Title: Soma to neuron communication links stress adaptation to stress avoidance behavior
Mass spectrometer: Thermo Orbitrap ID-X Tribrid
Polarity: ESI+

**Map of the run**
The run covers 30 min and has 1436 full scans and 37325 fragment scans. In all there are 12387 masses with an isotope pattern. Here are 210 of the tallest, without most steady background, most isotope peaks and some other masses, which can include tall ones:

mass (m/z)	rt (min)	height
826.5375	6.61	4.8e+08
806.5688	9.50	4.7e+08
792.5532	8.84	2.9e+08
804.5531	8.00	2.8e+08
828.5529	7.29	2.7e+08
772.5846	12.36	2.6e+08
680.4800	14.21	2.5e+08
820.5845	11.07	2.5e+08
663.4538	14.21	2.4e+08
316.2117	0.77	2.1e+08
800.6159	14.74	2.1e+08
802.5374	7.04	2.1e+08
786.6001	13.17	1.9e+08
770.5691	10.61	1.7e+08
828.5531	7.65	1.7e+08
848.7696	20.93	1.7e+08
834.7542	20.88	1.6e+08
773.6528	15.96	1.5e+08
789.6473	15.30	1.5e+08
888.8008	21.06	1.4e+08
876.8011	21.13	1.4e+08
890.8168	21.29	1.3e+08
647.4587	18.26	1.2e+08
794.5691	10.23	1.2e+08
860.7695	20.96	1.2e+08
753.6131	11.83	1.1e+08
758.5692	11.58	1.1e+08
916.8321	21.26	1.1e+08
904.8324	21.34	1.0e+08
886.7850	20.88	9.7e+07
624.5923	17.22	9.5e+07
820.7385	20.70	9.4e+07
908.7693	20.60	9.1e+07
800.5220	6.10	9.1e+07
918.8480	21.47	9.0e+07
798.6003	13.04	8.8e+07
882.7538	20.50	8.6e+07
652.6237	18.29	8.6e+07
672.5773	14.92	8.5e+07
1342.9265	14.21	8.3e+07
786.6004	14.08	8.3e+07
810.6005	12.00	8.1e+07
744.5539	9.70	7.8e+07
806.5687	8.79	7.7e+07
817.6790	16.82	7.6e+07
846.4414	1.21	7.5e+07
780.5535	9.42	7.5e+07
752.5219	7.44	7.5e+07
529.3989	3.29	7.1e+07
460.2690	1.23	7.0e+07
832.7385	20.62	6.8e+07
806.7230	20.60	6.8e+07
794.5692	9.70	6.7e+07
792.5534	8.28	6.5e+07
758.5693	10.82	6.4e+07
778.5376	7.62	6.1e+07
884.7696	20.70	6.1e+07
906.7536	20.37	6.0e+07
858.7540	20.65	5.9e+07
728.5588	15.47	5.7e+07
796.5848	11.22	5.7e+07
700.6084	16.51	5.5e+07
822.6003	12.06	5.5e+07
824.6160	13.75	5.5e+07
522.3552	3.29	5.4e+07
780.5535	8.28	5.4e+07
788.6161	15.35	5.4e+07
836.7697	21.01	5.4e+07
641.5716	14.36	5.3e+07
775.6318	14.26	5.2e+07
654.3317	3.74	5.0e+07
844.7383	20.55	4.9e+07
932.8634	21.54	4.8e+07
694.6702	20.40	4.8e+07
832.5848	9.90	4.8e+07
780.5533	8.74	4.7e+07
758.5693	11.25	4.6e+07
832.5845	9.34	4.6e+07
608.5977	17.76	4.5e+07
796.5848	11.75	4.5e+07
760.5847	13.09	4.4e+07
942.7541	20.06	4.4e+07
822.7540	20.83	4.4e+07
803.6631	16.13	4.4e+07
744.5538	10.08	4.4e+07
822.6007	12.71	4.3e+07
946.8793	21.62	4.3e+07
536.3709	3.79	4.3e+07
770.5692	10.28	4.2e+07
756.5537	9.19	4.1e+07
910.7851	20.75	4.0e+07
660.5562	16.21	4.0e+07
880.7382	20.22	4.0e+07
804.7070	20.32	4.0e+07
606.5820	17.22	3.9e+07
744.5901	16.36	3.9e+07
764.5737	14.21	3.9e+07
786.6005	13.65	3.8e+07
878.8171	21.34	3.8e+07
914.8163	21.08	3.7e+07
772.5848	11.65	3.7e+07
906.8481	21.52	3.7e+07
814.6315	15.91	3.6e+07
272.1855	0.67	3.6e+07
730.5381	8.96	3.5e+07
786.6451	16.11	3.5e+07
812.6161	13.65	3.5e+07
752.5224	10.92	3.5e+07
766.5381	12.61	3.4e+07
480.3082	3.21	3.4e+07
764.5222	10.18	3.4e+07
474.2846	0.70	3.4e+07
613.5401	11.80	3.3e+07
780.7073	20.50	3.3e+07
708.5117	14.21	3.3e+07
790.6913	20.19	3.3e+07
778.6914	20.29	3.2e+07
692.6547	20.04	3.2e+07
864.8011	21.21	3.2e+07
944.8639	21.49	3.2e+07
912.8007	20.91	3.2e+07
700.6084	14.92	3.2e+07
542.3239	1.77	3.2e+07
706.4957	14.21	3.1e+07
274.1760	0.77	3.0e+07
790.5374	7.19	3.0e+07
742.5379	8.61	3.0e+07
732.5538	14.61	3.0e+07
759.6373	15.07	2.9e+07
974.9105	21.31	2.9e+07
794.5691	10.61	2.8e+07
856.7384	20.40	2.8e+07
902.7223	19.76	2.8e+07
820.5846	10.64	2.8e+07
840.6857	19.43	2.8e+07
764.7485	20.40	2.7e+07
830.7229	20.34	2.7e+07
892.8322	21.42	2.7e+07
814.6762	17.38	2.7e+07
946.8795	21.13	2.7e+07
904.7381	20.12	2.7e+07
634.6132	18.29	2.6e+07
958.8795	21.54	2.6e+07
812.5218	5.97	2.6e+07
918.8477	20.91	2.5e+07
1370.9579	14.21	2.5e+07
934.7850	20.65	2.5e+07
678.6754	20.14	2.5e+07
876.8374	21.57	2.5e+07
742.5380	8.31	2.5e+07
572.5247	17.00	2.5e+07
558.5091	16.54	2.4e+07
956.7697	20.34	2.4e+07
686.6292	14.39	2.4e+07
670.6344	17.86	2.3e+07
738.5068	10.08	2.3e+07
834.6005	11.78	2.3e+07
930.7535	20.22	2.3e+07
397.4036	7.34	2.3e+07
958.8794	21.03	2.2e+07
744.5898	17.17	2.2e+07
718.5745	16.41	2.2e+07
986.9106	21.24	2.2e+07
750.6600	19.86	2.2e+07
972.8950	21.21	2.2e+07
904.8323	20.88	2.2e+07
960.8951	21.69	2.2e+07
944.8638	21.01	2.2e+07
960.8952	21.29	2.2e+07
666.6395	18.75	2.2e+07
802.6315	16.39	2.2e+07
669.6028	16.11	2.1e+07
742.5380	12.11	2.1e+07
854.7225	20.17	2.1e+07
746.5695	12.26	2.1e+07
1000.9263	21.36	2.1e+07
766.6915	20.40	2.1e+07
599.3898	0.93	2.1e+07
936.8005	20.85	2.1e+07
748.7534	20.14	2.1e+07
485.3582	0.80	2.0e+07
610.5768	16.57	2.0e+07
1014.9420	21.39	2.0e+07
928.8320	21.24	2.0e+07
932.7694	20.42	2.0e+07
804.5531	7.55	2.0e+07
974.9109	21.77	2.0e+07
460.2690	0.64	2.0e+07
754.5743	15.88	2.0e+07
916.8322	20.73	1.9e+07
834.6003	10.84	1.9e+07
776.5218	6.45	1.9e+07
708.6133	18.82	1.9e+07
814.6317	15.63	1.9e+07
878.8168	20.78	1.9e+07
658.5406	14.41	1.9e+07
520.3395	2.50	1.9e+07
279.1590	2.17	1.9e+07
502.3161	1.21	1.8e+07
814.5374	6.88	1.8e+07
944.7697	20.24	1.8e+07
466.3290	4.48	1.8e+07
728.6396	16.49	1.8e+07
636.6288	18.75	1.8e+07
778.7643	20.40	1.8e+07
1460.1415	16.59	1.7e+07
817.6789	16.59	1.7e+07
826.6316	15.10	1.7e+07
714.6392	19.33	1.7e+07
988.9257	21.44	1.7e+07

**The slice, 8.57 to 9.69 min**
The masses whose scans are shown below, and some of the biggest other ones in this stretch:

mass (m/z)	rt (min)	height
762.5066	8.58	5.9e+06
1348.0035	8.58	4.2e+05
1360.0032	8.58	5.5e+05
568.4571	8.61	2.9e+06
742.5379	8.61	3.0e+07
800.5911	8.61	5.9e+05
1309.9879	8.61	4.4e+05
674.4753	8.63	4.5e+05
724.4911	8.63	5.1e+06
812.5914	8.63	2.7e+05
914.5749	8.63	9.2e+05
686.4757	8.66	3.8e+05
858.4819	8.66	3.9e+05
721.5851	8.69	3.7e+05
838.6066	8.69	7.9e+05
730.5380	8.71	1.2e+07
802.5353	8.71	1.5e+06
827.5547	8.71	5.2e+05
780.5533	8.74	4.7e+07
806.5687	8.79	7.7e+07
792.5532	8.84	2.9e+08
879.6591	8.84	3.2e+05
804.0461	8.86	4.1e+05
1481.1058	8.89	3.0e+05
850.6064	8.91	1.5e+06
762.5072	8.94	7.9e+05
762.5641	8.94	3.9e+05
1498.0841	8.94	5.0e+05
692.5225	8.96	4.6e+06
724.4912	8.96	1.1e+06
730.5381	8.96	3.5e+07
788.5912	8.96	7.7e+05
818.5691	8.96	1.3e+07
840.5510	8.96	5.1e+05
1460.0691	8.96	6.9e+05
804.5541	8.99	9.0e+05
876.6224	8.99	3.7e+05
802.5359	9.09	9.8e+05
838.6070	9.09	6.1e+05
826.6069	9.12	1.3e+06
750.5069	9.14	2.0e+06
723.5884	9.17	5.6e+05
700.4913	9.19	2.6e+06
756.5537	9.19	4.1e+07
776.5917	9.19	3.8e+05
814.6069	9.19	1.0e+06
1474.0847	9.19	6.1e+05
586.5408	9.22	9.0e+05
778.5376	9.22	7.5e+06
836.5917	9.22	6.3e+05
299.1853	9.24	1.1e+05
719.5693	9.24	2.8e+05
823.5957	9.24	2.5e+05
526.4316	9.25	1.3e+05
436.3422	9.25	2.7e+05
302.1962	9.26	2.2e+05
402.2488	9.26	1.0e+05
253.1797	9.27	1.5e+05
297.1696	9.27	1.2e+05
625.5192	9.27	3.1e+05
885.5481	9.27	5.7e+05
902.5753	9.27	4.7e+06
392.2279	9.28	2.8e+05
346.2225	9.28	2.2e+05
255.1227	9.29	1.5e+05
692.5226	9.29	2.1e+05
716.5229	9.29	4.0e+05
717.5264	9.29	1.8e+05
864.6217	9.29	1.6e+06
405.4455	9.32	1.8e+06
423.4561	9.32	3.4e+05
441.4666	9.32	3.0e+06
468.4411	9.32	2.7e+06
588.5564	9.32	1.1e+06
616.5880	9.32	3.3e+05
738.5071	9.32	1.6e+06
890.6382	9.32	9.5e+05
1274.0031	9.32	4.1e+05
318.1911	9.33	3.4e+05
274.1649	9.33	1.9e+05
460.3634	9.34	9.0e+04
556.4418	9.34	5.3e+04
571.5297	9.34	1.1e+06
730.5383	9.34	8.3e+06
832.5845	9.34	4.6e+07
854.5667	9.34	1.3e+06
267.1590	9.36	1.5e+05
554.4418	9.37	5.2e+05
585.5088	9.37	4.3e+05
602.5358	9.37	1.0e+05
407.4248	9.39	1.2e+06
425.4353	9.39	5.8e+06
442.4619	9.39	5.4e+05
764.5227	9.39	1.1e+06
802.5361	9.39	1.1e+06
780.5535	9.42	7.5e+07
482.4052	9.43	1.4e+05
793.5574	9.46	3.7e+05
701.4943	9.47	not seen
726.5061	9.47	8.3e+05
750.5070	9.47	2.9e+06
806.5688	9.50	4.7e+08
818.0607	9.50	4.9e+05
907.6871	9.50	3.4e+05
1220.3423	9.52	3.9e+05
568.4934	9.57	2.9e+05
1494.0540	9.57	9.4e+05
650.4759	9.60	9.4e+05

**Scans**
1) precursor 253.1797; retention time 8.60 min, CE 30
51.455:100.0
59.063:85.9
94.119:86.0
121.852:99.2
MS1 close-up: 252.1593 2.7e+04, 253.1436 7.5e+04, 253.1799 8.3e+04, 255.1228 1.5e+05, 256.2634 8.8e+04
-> Ion formula probably C15H25O3+. This scan alone may not settle the call. Some main peaks are unassigned, so the spectrum may be mixed.

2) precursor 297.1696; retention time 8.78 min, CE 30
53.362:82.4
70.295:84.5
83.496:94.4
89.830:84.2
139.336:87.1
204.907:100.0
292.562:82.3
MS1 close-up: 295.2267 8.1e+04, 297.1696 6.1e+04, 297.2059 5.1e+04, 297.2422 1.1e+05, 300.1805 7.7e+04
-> Ion formula probably C16H25O5+. This ion alone may not settle the call. Some main peaks are unassigned, so the spectrum may be mixed. The spectrum may be mixed.

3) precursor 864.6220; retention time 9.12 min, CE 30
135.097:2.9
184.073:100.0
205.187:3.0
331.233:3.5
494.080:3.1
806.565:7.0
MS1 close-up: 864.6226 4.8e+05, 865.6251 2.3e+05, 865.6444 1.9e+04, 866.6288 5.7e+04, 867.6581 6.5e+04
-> Ion formula probably C48H87N3O8P+. This ion alone may not settle the call.
Fragment ions: 184.073 C5H15NO4P+

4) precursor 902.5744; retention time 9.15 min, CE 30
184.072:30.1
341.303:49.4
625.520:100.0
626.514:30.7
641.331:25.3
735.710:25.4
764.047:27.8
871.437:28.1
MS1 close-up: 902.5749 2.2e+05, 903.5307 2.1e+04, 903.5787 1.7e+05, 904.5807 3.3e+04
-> Ion formula probably C47H85NO13P+. This scan alone may not settle the call.
Fragment ions: 641.331 C32H52NO10P+• | 626.514 C40H68NO4+ | 184.072 C5H15NO4P+

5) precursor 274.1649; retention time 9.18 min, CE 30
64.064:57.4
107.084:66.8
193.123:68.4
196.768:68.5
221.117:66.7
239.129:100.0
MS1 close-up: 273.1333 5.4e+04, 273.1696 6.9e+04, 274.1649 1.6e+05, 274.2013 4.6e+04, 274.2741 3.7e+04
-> Ion formula probably C13H24NO5+. This scan alone may not settle the call.

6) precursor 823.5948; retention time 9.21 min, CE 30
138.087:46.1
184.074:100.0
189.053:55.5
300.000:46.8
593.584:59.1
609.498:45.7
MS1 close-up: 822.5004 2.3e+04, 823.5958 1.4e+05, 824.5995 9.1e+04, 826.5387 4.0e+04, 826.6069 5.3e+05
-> Ion formula probably C46H84N2O8P+.

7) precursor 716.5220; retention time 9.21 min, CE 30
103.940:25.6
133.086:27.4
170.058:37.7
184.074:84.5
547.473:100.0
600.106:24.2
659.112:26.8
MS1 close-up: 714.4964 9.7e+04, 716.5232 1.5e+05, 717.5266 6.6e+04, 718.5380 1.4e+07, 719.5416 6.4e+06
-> Ion formula probably C39H75NO8P+. This scan alone may not settle the call.

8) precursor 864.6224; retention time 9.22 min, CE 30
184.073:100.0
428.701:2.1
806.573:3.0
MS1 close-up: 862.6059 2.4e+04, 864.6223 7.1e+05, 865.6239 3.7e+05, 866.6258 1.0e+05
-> Ion formula probably C48H87N3O8P+. This ion alone may not settle the call.
Fragment ions: 184.073 C5H15NO4P+

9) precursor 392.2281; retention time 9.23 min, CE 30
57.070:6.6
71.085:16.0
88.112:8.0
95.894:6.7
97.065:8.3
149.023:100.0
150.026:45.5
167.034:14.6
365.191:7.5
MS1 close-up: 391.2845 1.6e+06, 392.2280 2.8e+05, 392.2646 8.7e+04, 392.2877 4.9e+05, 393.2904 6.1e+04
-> Ion formula probably C18H34NO8+. The call may need more than this one scan. The spectrum may be mixed.
Fragment ions: 167.034 C8H7O4+ | 149.023 C8H5O3+ | 97.065 C6H9O+ | 71.085 C5H11+ | 57.070 C4H9+

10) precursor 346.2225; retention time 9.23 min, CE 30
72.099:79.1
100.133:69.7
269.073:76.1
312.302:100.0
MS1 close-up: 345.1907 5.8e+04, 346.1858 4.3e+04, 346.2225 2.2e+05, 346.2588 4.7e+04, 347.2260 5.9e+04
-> Ion formula probably C17H32NO6+. This scan alone may not settle the call. Some main peaks are unassigned, so the spectrum may be mixed.

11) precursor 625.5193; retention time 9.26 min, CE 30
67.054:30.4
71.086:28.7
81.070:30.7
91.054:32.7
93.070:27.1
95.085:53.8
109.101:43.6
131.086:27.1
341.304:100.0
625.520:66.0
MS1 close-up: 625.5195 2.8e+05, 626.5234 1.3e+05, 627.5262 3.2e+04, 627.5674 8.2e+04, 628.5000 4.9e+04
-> Appears at about the same time as scan 4, which has this ion among its fragments, so it may be a piece broken off in the ion source. Without that clue: Ion formula probably C41H69O4+.
Fragment ions: 625.520 C41H69O4+ (precursor) | 341.304 C21H41O3+ | 131.086 C10H11+ | 109.101 C8H13+ | 95.085 C7H11+ | 93.070 C7H9+ | 91.054 C7H7+ | 81.070 C6H9+ | 71.086 C5H11+ | 67.054 C5H7+

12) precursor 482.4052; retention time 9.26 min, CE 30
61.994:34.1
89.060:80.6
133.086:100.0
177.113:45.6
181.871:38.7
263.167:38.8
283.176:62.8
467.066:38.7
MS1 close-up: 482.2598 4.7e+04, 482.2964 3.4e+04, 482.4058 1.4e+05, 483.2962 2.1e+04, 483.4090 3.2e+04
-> Tentatively CCCCCCCCCCCCCOCCOCCOCCOCCOCCOCCO or a related isomer (C25H52O7, [M+NH4]+).

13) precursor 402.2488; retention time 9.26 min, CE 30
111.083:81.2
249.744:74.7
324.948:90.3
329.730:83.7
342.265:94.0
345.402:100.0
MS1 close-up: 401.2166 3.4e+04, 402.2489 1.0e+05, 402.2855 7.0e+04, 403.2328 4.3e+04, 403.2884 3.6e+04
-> Ion formula probably C20H36NO7+. This ion alone may not settle the call. Some main peaks are unassigned, so the spectrum may be mixed. The spectrum may be mixed.

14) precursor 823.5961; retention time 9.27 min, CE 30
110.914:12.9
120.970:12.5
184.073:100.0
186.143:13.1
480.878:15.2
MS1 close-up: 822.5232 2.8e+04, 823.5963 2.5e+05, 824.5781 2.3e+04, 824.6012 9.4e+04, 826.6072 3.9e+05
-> C46H84N2O8P+; most likely C46H80NO8P as [M+NH4]+. No structure assigned.
Fragment ions: 184.073 C5H15NO4P+

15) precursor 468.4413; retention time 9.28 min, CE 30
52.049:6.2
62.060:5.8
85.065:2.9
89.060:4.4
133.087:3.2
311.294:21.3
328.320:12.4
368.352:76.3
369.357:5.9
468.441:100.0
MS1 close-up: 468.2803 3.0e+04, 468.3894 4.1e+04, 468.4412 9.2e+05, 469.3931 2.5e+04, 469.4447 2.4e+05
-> Tentatively CCCCCCCCCCCCCCCCCC(=O)OCCN1C(C)(C)CC(O)CC1(C)C or a related isomer (C29H57NO3, [M+H]+).
Fragment ions: 468.441 C29H58NO3+ (precursor) | 368.352 C23H46NO2+ | 328.320 C20H42NO2+ | 311.294 C20H39O2+ | 62.060 C2H8NO+

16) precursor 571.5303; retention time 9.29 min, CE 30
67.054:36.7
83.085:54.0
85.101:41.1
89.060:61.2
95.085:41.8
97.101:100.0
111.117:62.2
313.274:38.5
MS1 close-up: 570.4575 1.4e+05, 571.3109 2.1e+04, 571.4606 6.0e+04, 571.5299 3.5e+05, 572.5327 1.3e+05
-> Ion C35H71O5+; neutral C35H70O5, RDBE 1; structure open.
Fragment ions: 313.274 C19H37O3+ | 111.117 C8H15+ | 97.101 C7H13+ | 95.085 C7H11+ | 85.101 C6H13+ | 83.085 C6H11+ | 67.054 C5H7+

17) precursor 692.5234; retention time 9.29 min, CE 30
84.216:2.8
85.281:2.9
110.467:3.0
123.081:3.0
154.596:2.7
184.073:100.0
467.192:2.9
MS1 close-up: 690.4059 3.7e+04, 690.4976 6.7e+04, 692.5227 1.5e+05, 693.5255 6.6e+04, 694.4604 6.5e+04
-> Likely the lipid PC 29:0 (C37H74NO8P, [M+H]+). This scan alone may not settle the call.
Fragment ions: 184.073 C5H15NO4P+

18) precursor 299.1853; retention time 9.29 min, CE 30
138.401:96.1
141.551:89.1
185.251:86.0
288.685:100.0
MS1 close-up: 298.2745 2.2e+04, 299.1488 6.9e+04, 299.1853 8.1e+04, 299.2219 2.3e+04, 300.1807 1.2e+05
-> Ion formula probably C16H27O5+. This ion alone may not settle the call. Some main peaks are unassigned, so the spectrum may be mixed. The spectrum may be mixed.

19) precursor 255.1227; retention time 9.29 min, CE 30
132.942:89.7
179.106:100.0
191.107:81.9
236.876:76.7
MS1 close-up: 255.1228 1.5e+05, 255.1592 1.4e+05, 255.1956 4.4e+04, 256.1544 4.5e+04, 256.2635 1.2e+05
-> Ion formula probably C13H19O5+. This ion alone may not settle the call. The spectrum may be mixed.
Fragment ions: 191.107 C12H15O2+ (CH2O2 + H2O lost) | 179.106 C11H15O2+ (C2H4O3 lost)

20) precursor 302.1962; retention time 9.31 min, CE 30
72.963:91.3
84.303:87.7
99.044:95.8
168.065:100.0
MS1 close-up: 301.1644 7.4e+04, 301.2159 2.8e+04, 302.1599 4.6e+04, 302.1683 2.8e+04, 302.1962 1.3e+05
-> Ion formula probably C15H28NO5+. This scan alone may not settle the call. Some main peaks are unassigned, so the spectrum may be mixed.

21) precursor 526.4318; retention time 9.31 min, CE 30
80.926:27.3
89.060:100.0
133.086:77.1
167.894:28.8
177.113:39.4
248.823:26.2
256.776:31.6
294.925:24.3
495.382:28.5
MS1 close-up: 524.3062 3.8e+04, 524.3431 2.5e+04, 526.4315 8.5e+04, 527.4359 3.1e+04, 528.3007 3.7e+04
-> Ion formula probably C27H60NO8+. This scan alone may not settle the call.

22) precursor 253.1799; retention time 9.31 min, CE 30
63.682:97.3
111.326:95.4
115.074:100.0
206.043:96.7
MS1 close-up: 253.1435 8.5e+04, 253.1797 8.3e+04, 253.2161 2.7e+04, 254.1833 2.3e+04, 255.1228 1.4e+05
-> Ion formula C15H25O3+; adduct and structure open. This scan alone may not settle the call. Some main peaks are unassigned, so the spectrum may be mixed. The spectrum may be mixed.

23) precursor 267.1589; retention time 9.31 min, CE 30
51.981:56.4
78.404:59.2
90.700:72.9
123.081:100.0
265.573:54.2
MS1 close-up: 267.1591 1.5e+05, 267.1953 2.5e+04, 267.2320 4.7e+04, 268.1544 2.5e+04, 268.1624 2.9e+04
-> Ion formula C15H23O4+; adduct and structure open. This scan alone may not settle the call. Some main peaks are unassigned, so the spectrum may be mixed.

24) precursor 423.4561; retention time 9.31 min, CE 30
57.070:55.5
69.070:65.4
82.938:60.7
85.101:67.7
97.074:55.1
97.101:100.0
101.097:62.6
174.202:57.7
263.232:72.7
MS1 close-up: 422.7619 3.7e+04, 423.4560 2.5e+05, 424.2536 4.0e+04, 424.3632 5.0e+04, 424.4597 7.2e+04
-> Ion formula probably C29H59O+. This ion alone may not settle the call.

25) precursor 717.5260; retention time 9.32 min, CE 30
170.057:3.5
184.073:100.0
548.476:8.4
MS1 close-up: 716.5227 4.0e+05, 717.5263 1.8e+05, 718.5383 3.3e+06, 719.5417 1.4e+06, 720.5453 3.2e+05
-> Tentatively CCCCCCC=CCCCCCCCC(=O)OCC(COP(=O)(O)OCCN(C)C)OC(=O)CCCCCCCC=CCCCCCC or a related isomer (C39H74NO8P, [M+H]+). Class: Glycerophospholipids. What was isolated is the M+1 isotope of that ion.

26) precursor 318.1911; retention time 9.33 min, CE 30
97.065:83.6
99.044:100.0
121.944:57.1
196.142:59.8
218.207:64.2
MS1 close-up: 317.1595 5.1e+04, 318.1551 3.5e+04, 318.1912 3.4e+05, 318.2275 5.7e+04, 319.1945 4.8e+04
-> Ion formula probably C15H28NO6+.
Fragment ions: 99.044 C5H7O2+ | 97.065 C6H9O+

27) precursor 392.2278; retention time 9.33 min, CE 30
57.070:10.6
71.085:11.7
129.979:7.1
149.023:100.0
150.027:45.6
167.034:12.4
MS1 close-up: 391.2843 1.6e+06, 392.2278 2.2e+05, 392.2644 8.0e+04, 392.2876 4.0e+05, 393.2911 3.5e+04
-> Ion formula probably C18H34NO8+. The call may need more than this one scan. The spectrum may be mixed.
Fragment ions: 167.034 C8H7O4+ | 149.023 C8H5O3+ | 71.085 C5H11+ | 57.070 C4H9+

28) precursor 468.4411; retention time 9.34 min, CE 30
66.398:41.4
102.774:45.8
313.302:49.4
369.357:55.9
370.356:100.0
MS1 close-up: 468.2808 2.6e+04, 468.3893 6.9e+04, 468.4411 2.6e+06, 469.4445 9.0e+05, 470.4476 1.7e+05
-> Ion formula C29H58NO3+; adduct and structure open. This scan alone may not settle the call.

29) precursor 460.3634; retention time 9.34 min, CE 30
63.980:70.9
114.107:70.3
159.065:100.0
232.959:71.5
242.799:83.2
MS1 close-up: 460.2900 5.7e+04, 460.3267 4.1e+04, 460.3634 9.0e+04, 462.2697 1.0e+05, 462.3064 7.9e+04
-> Ion formula probably C25H50NO6+. This scan alone may not settle the call. Some main peaks are unassigned, so the spectrum may be mixed. The spectrum may be mixed.

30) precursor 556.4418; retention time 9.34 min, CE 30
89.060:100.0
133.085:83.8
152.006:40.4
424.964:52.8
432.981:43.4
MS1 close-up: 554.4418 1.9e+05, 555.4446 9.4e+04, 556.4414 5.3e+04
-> C28H62NO9+; most likely C28H58O9 as [M+NH4]+. No structure assigned. Class: Organooxygen compounds.
Fragment ions: 133.085 C6H13O3+ | 89.060 C4H9O2+
Chance of each structure for C28H58O9 [M+NH4]+: 0.30 Octaethylene glycol monododecyl ether, CCCCCCCCCCCCOCCOCCOCCOCCOCCOCCOCCOCCO | 0.07 CCCCCCCOCCOCCOCCOCCOCCOCCOCCOCCOCCCCC | 0.07 CCCCCCOCCOCCOCCOCCOCCOCCOCCOCCOCCCCCC | 0.56 something else

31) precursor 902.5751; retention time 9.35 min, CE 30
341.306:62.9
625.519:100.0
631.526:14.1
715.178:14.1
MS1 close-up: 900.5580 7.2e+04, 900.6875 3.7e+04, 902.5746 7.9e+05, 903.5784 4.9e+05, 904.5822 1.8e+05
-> Likely the lipid PI 38:5 (C47H81O13P, [M+NH4]+).
Fragment ions: 625.519 C41H69O4+

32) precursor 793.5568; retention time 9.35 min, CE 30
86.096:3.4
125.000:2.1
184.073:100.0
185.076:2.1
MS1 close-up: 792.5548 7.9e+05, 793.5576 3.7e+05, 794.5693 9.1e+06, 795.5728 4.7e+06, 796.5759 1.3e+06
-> Ion formula probably C45H79NO8P+.

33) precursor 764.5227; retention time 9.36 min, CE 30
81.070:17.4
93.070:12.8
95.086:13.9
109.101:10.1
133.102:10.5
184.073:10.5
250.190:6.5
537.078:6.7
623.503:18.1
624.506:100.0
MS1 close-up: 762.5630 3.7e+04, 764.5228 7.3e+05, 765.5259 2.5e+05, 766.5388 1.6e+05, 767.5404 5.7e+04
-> Ion formula C43H75NO8P+; adduct and structure open.

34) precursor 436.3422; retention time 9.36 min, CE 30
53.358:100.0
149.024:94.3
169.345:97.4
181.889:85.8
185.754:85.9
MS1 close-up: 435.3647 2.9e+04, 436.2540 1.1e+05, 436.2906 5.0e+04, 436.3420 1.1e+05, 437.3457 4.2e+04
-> Ion formula C26H46NO4+; adduct and structure open. This scan alone may not settle the call. Some main peaks are unassigned, so the spectrum may be mixed. The spectrum may be mixed.

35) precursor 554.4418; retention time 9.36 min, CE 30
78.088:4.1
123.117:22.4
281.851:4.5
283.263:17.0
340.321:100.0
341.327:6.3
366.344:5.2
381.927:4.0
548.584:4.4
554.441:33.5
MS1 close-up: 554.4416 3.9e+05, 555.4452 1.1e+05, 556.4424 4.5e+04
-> Ion formula C32H60NO6+; adduct and structure open. Class: Fatty Acyls. This scan alone may not settle the call.
Fragment ions: 554.441 C32H60NO6+ (precursor) | 340.321 C21H42NO2+ | 283.263 C18H35O2+ | 123.117 C9H15+

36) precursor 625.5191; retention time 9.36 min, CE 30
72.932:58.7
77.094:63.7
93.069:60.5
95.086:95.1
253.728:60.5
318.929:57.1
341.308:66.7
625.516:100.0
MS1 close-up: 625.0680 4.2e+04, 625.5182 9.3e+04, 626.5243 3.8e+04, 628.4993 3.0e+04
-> Comes out with scan 31, which has this ion among its fragments, so it may be a piece broken off in the ion source. From this scan alone: Ion formula probably C41H69O4+.

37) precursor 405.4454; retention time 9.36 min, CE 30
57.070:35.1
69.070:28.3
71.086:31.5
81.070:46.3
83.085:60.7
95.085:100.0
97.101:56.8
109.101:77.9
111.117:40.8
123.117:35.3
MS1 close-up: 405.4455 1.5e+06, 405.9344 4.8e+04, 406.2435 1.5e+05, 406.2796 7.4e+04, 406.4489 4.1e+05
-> Ion formula probably C29H57+.
Fragment ions: 123.117 C9H15+ | 111.117 C8H15+ | 109.101 C8H13+ | 97.101 C7H13+ | 95.085 C7H11+ | 83.085 C6H11+ | 81.070 C6H9+ | 71.086 C5H11+ | 69.070 C5H9+ | 57.070 C4H9+

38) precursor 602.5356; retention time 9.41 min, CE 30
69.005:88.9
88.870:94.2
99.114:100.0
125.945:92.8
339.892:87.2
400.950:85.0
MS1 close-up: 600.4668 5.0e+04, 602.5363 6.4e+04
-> Likely inorganic or metal-containing ion.

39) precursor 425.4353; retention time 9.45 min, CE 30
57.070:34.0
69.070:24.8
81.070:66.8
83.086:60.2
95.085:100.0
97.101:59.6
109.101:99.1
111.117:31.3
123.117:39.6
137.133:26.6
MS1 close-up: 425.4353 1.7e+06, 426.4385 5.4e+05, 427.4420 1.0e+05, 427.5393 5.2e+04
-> C28H57O2+; most likely C28H56O2 as [M+H]+. No structure assigned. Class: Fatty Acyls.
Fragment ions: 137.133 C10H17+ | 123.117 C9H15+ | 111.117 C8H15+ | 109.101 C8H13+ | 97.101 C7H13+ | 95.085 C7H11+ | 83.086 C6H11+ | 81.070 C6H9+ | 69.070 C5H9+ | 57.070 C4H9+
Chance of each structure for C28H56O2 [M+H]+: 0.05 octacos-11-ene-1,28-diol, OCCCCCCCCCCC=CCCCCCCCCCCCCCCCCO | 0.04 16-hydroxy-26-methylheptacosan-2-one, CC(=O)CCCCCCCCCCCCCC(O)CCCCCCCCCC(C)C | 0.04 octacos-10-ene-1,12-diol, CCCCCCCCCCCCCCCCC(O)C=CCCCCCCCCCO | 0.03 5-hydroxyoctacosan-9-one, CCCCCCCCCCCCCCCCCCCC(=O)CCCC(O)CCCC | 0.84 something else

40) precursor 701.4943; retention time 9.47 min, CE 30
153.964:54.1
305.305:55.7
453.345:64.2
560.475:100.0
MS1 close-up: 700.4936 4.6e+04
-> Ion formula probably C38H71NO8P+. What was isolated is the M+1 isotope of that ion.

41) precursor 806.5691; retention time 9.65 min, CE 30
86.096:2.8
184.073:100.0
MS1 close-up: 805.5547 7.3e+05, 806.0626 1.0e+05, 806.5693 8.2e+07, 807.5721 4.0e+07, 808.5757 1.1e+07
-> [M+H]+ of PC 38:6, C46H80NO8P.
Fragment ions: 184.073 C5H15NO4P+

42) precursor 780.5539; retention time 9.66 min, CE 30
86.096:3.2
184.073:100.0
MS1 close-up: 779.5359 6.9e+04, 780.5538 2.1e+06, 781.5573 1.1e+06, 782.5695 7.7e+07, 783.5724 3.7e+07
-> C44H79NO8P+; most likely C44H78NO8P as [M+H]+. No structure assigned. Class: Glycerophospholipids.
Fragment ions: 184.073 C5H15NO4P+

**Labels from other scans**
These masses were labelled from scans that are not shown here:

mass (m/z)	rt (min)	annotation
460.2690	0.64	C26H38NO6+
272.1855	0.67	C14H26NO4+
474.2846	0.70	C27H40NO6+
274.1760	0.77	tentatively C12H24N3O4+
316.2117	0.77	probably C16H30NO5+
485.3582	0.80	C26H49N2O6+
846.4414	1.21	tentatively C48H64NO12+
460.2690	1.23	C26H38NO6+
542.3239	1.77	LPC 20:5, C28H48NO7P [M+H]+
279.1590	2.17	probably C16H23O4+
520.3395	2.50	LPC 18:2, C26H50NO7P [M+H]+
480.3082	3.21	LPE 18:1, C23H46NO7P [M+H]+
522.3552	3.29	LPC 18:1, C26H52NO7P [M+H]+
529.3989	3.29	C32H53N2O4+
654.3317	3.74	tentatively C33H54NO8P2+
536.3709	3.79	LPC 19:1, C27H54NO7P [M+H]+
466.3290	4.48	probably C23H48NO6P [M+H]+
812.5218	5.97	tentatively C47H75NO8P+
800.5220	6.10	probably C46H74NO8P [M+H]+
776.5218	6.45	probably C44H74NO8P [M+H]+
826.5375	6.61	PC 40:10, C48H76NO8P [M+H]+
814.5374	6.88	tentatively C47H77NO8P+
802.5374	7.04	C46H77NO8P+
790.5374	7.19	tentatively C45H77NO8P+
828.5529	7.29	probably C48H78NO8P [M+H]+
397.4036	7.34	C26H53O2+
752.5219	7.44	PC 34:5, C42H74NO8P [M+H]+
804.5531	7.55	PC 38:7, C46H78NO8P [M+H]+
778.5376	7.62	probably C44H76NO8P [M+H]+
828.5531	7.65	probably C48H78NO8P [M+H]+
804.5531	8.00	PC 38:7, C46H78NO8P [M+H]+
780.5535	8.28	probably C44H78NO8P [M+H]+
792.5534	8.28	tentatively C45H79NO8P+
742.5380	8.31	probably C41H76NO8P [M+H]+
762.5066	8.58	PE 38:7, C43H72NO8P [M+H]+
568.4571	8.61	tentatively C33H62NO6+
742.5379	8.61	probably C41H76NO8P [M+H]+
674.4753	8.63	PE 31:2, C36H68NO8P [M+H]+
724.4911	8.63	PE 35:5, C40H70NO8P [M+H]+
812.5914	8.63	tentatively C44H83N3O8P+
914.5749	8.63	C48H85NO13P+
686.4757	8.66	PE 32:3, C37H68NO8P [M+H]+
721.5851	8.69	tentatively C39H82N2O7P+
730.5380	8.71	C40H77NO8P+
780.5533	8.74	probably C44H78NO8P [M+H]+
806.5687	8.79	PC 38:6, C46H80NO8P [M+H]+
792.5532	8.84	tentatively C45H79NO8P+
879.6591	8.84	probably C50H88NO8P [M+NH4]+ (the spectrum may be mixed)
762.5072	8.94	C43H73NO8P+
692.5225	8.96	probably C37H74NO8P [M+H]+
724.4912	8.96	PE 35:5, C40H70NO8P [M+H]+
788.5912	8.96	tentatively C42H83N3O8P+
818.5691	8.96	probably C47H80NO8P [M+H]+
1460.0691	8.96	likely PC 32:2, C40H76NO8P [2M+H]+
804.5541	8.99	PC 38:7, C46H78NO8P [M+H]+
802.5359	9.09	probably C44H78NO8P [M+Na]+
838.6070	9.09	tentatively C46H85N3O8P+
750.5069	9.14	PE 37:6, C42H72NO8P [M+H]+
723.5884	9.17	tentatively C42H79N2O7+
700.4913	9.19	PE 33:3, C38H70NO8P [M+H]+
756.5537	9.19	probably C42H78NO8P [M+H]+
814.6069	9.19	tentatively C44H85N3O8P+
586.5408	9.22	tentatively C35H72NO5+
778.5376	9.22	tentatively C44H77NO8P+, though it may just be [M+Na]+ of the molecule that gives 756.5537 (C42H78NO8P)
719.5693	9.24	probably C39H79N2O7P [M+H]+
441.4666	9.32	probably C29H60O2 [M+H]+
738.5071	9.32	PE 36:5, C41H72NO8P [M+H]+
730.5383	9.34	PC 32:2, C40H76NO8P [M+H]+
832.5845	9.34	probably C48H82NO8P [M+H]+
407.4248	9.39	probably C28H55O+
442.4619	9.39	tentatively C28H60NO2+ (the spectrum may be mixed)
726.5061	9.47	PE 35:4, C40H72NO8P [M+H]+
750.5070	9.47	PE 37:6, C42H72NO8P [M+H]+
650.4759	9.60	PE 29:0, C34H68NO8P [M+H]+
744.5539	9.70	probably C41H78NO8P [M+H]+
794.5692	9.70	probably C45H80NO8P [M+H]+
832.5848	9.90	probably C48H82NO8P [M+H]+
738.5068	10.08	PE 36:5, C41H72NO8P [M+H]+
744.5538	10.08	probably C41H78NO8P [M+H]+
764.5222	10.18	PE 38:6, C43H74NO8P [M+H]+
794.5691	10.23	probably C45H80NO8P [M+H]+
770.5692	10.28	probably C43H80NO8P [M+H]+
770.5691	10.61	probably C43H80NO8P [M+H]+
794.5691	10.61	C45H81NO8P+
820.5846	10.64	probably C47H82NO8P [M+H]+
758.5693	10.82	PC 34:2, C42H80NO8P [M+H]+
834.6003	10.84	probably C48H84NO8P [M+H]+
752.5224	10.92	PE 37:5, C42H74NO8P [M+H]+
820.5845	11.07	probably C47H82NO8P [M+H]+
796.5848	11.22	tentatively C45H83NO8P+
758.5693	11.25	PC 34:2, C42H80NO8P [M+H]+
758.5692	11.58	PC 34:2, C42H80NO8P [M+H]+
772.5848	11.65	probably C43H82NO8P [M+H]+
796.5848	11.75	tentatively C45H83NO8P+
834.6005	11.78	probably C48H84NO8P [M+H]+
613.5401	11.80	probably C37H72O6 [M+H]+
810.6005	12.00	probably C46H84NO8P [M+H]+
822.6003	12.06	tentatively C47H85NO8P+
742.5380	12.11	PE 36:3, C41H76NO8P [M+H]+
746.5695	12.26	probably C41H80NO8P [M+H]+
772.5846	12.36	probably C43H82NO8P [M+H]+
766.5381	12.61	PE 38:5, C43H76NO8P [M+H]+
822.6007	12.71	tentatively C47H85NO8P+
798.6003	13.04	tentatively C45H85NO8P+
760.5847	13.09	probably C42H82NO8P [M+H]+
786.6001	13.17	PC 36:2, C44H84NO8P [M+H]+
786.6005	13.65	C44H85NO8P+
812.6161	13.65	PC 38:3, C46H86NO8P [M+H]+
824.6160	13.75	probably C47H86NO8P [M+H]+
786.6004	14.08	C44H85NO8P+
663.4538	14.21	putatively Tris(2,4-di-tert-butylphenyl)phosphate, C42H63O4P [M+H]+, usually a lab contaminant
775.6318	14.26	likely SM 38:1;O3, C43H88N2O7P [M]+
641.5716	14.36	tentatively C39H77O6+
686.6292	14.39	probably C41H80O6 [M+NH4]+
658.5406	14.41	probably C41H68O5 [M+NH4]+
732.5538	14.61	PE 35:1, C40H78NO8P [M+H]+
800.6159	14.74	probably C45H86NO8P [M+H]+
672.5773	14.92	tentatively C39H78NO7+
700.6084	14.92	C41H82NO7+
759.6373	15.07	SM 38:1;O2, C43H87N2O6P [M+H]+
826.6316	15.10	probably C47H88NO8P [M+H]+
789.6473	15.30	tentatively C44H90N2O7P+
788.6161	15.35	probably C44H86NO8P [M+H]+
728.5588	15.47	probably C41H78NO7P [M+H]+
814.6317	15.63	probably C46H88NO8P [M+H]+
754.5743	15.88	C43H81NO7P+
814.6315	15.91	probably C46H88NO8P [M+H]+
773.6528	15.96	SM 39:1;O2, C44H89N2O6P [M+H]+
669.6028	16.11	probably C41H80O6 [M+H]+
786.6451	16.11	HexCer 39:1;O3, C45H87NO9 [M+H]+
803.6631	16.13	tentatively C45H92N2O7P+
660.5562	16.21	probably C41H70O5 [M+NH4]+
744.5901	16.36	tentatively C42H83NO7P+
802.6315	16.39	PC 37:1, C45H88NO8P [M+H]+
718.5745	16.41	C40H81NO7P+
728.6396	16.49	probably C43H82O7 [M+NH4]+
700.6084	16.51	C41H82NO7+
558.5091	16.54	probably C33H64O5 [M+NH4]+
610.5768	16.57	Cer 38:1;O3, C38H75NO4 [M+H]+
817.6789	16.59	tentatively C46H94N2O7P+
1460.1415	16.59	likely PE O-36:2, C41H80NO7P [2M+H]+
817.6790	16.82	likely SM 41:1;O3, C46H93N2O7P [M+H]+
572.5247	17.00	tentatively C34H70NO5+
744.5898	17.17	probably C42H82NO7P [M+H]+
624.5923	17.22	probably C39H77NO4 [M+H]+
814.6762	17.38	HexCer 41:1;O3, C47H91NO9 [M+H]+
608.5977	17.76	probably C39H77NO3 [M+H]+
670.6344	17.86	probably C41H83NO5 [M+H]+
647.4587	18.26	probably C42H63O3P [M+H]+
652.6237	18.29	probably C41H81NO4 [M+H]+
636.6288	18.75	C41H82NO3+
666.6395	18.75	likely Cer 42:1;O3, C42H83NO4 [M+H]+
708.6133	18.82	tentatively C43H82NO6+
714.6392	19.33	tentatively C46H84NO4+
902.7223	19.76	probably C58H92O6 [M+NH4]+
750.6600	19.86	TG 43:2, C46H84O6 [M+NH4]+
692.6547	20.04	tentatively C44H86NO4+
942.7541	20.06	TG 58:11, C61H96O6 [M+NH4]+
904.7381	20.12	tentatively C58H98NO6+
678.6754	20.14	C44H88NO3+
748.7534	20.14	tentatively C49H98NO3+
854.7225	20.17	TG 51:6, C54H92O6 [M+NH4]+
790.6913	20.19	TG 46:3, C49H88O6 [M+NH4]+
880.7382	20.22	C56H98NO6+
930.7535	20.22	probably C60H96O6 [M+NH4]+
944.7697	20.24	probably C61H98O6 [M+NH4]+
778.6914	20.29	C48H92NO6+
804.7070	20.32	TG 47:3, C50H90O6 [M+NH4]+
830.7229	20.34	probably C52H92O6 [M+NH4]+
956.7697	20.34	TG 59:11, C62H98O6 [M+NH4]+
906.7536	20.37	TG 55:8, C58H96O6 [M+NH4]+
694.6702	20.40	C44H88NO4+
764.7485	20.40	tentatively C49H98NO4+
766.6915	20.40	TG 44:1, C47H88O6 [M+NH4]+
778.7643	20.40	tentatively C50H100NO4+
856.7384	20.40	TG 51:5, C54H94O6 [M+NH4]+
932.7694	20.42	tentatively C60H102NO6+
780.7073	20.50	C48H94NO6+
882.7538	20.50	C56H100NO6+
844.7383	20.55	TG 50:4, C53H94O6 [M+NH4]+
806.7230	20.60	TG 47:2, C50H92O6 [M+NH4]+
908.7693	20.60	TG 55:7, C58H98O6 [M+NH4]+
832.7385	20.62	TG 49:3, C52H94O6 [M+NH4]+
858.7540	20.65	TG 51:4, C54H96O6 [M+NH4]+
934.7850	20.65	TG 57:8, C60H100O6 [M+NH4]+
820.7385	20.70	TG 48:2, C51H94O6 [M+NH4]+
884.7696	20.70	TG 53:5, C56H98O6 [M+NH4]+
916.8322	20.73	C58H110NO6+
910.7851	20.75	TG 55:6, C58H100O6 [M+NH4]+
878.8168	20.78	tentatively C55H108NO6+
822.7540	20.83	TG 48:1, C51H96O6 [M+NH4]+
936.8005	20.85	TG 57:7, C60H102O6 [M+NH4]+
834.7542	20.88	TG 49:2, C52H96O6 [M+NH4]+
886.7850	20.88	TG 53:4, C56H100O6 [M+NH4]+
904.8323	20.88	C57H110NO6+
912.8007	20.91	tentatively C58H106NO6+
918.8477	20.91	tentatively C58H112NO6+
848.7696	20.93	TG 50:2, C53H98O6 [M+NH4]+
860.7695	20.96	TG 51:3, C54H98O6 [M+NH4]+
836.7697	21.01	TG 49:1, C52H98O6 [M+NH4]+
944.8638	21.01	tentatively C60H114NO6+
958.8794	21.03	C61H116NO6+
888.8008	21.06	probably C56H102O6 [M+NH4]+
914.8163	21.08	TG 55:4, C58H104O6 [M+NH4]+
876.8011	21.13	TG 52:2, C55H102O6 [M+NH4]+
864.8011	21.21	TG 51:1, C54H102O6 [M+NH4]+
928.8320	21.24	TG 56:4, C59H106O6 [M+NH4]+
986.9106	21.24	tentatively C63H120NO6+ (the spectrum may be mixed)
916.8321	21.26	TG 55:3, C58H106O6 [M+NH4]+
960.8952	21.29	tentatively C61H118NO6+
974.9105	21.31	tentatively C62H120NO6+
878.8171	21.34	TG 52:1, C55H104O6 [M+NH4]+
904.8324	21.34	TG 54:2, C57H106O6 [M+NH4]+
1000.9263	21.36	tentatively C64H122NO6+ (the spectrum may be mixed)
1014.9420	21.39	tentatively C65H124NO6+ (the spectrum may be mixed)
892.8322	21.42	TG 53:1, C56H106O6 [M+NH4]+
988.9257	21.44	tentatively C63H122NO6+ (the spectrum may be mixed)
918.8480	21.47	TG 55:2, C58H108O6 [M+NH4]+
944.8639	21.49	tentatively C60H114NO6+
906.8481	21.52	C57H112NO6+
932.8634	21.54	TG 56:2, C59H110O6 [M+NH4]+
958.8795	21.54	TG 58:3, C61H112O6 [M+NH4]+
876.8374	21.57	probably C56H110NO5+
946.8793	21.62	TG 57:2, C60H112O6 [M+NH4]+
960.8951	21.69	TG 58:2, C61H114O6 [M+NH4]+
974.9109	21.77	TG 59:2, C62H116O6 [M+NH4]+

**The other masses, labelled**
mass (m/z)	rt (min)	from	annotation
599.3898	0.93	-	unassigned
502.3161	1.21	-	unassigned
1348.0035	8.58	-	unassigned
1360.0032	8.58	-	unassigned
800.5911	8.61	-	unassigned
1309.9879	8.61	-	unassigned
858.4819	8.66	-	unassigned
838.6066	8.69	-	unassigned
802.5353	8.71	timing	probably [M+Na]+ of the molecule that gives 780.5533 (C44H78NO8P)
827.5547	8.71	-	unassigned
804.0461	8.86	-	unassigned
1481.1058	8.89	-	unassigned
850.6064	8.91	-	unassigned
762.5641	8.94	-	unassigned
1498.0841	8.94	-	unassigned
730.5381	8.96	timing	probably [M+H]+ of the molecule that gives 1460.0691 (likely PC 32:2)
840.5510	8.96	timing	probably [M+Na]+ of the molecule that gives 818.5691 (C47H80NO8P)
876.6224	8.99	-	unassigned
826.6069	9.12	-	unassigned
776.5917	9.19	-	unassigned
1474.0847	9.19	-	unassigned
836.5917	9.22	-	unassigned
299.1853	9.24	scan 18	tentatively C16H27O5+ (the spectrum may be mixed)
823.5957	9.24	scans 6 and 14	probably C46H80NO8P [M+NH4]+
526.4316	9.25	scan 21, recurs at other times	tentatively C27H60NO8+ (perhaps background, or a peak's tail)
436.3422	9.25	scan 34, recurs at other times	probably C26H46NO4+ (the spectrum may be mixed) (perhaps background, or a peak's tail)
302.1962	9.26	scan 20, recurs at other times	tentatively C15H28NO5+ (the spectrum may be mixed) (perhaps background, or a peak's tail)
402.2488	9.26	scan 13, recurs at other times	tentatively C20H36NO7+ (the spectrum may be mixed) (perhaps background, or a peak's tail)
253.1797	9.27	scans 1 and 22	tentatively C15H25O3+ (the spectrum may be mixed)
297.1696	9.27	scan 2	tentatively C16H25O5+ (the spectrum may be mixed)
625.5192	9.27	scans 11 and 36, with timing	C41H69O4+, probably an in-source fragment of the molecule that gives 902.5753 (likely PI 38:5)
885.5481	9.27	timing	probably [M+H]+ of the molecule that gives 902.5753 (likely PI 38:5)
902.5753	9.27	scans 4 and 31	likely PI 38:5, C47H81O13P [M+NH4]+
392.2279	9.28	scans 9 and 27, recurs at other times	tentatively C18H34NO8+ (the spectrum may be mixed) (perhaps background, or a peak's tail)
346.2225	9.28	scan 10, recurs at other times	tentatively C17H32NO6+ (the spectrum may be mixed) (perhaps background, or a peak's tail)
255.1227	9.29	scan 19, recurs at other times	tentatively C13H19O5+ (the spectrum may be mixed) (perhaps background, or a peak's tail)
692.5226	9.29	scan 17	likely PC 29:0, C37H74NO8P [M+H]+
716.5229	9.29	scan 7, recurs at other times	tentatively C39H75NO8P+ (perhaps background, or a peak's tail)
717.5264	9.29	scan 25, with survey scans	probably an isotope peak of 716.5229
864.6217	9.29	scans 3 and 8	tentatively C48H87N3O8P+
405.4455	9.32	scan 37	tentatively C29H57+
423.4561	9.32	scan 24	tentatively C29H59O+
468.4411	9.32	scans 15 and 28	tentatively CCCCCCCCCCCCCCCCCC(=O)OCCN1C(C)(C)CC(O)CC1(C)C or an isomer, C29H57NO3 [M+H]+, usually a lab contaminant
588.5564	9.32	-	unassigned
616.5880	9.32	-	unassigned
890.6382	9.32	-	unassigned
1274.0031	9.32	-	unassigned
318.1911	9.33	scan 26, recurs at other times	tentatively C15H28NO6+ (perhaps background, or a peak's tail)
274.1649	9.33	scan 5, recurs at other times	tentatively C13H24NO5+ (perhaps background, or a peak's tail)
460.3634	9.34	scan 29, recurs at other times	tentatively C25H50NO6+ (the spectrum may be mixed) (perhaps background, or a peak's tail)
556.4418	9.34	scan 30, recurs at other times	probably C28H58O9 [M+NH4]+ (perhaps background, or a peak's tail)
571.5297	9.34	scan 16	C35H71O5+
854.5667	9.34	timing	probably [M+Na]+ of the molecule that gives 832.5845 (C48H82NO8P)
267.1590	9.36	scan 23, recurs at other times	probably C15H23O4+ (the spectrum may be mixed) (perhaps background, or a peak's tail)
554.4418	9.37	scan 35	probably C32H60NO6+
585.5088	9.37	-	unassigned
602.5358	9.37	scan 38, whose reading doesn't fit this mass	unassigned
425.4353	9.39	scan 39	probably C28H56O2 [M+H]+
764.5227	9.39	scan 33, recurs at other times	probably C43H75NO8P+ (perhaps background, or a peak's tail)
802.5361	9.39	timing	probably [M+Na]+ of the molecule that gives 780.5535 (C44H78NO8P)
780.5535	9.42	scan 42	probably C44H78NO8P [M+H]+
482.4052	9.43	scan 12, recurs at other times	tentatively CCCCCCCCCCCCCOCCOCCOCCOCCOCCOCCO or an isomer, C25H52O7 [M+NH4]+, usually a lab contaminant (perhaps background, or a peak's tail)
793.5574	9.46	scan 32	perhaps an isotope peak of C45H79NO8P+
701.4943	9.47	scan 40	perhaps an isotope peak of C38H71NO8P+ (not in the survey scan, so doubtful)
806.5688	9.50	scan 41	PC 38:6, C46H80NO8P [M+H]+
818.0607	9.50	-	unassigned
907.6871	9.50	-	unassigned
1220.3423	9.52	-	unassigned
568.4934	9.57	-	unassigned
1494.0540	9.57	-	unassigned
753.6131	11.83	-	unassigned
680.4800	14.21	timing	probably [M+NH4]+ of the molecule that gives 663.4538 (putatively Tris(2,4-di-tert-butylphenyl)phosphate), usually a lab contaminant
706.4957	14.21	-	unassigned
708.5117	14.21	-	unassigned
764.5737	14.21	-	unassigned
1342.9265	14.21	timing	probably [2M+NH4]+ of the molecule that gives 663.4538 (putatively Tris(2,4-di-tert-butylphenyl)phosphate), usually a lab contaminant
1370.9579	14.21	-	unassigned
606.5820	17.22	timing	probably [M+H-H2O]+ of the molecule that gives 624.5923 (C39H77NO4)
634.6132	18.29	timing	probably [M+H-H2O]+ of the molecule that gives 652.6237 (C41H81NO4)
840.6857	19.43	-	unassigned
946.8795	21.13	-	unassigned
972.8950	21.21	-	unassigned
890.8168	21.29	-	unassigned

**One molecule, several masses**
- At 8.74 min, 2 masses probably come from one molecule, C44H78NO8P: 780.5533 [M+H]+ and 802.5353 [M+Na]+.
- At 8.96 min, 2 masses probably come from one molecule, likely PC 32:2 (C40H76NO8P): 1460.0691 [2M+H]+ and 730.5381 [M+H]+.
- At 8.96 min, 2 masses probably come from one molecule, C47H80NO8P: 818.5691 [M+H]+ and 840.5510 [M+Na]+.
- At 9.27 min, 3 masses probably come from one molecule, likely PI 38:5 (C47H81O13P): 902.5753 [M+NH4]+, 885.5481 [M+H]+ and 625.5192 fragment.
- At 9.34 min, 2 masses probably come from one molecule, C48H82NO8P: 832.5845 [M+H]+ and 854.5667 [M+Na]+.
- At 9.42 min, 2 masses probably come from one molecule, C44H78NO8P: 780.5535 [M+H]+ and 802.5361 [M+Na]+.
- At 14.21 min, 3 masses probably come from one molecule, putatively Tris(2,4-di-tert-butylphenyl)phosphate (C42H63O4P), usually a lab contaminant: 663.4538 [M+H]+, 680.4800 [M+NH4]+ and 1342.9265 [2M+NH4]+.
- At 17.22 min, 2 masses probably come from one molecule, C39H77NO4: 624.5923 [M+H]+ and 606.5820 [M+H-H2O]+.
- At 18.29 min, 2 masses probably come from one molecule, C41H81NO4: 652.6237 [M+H]+ and 634.6132 [M+H-H2O]+.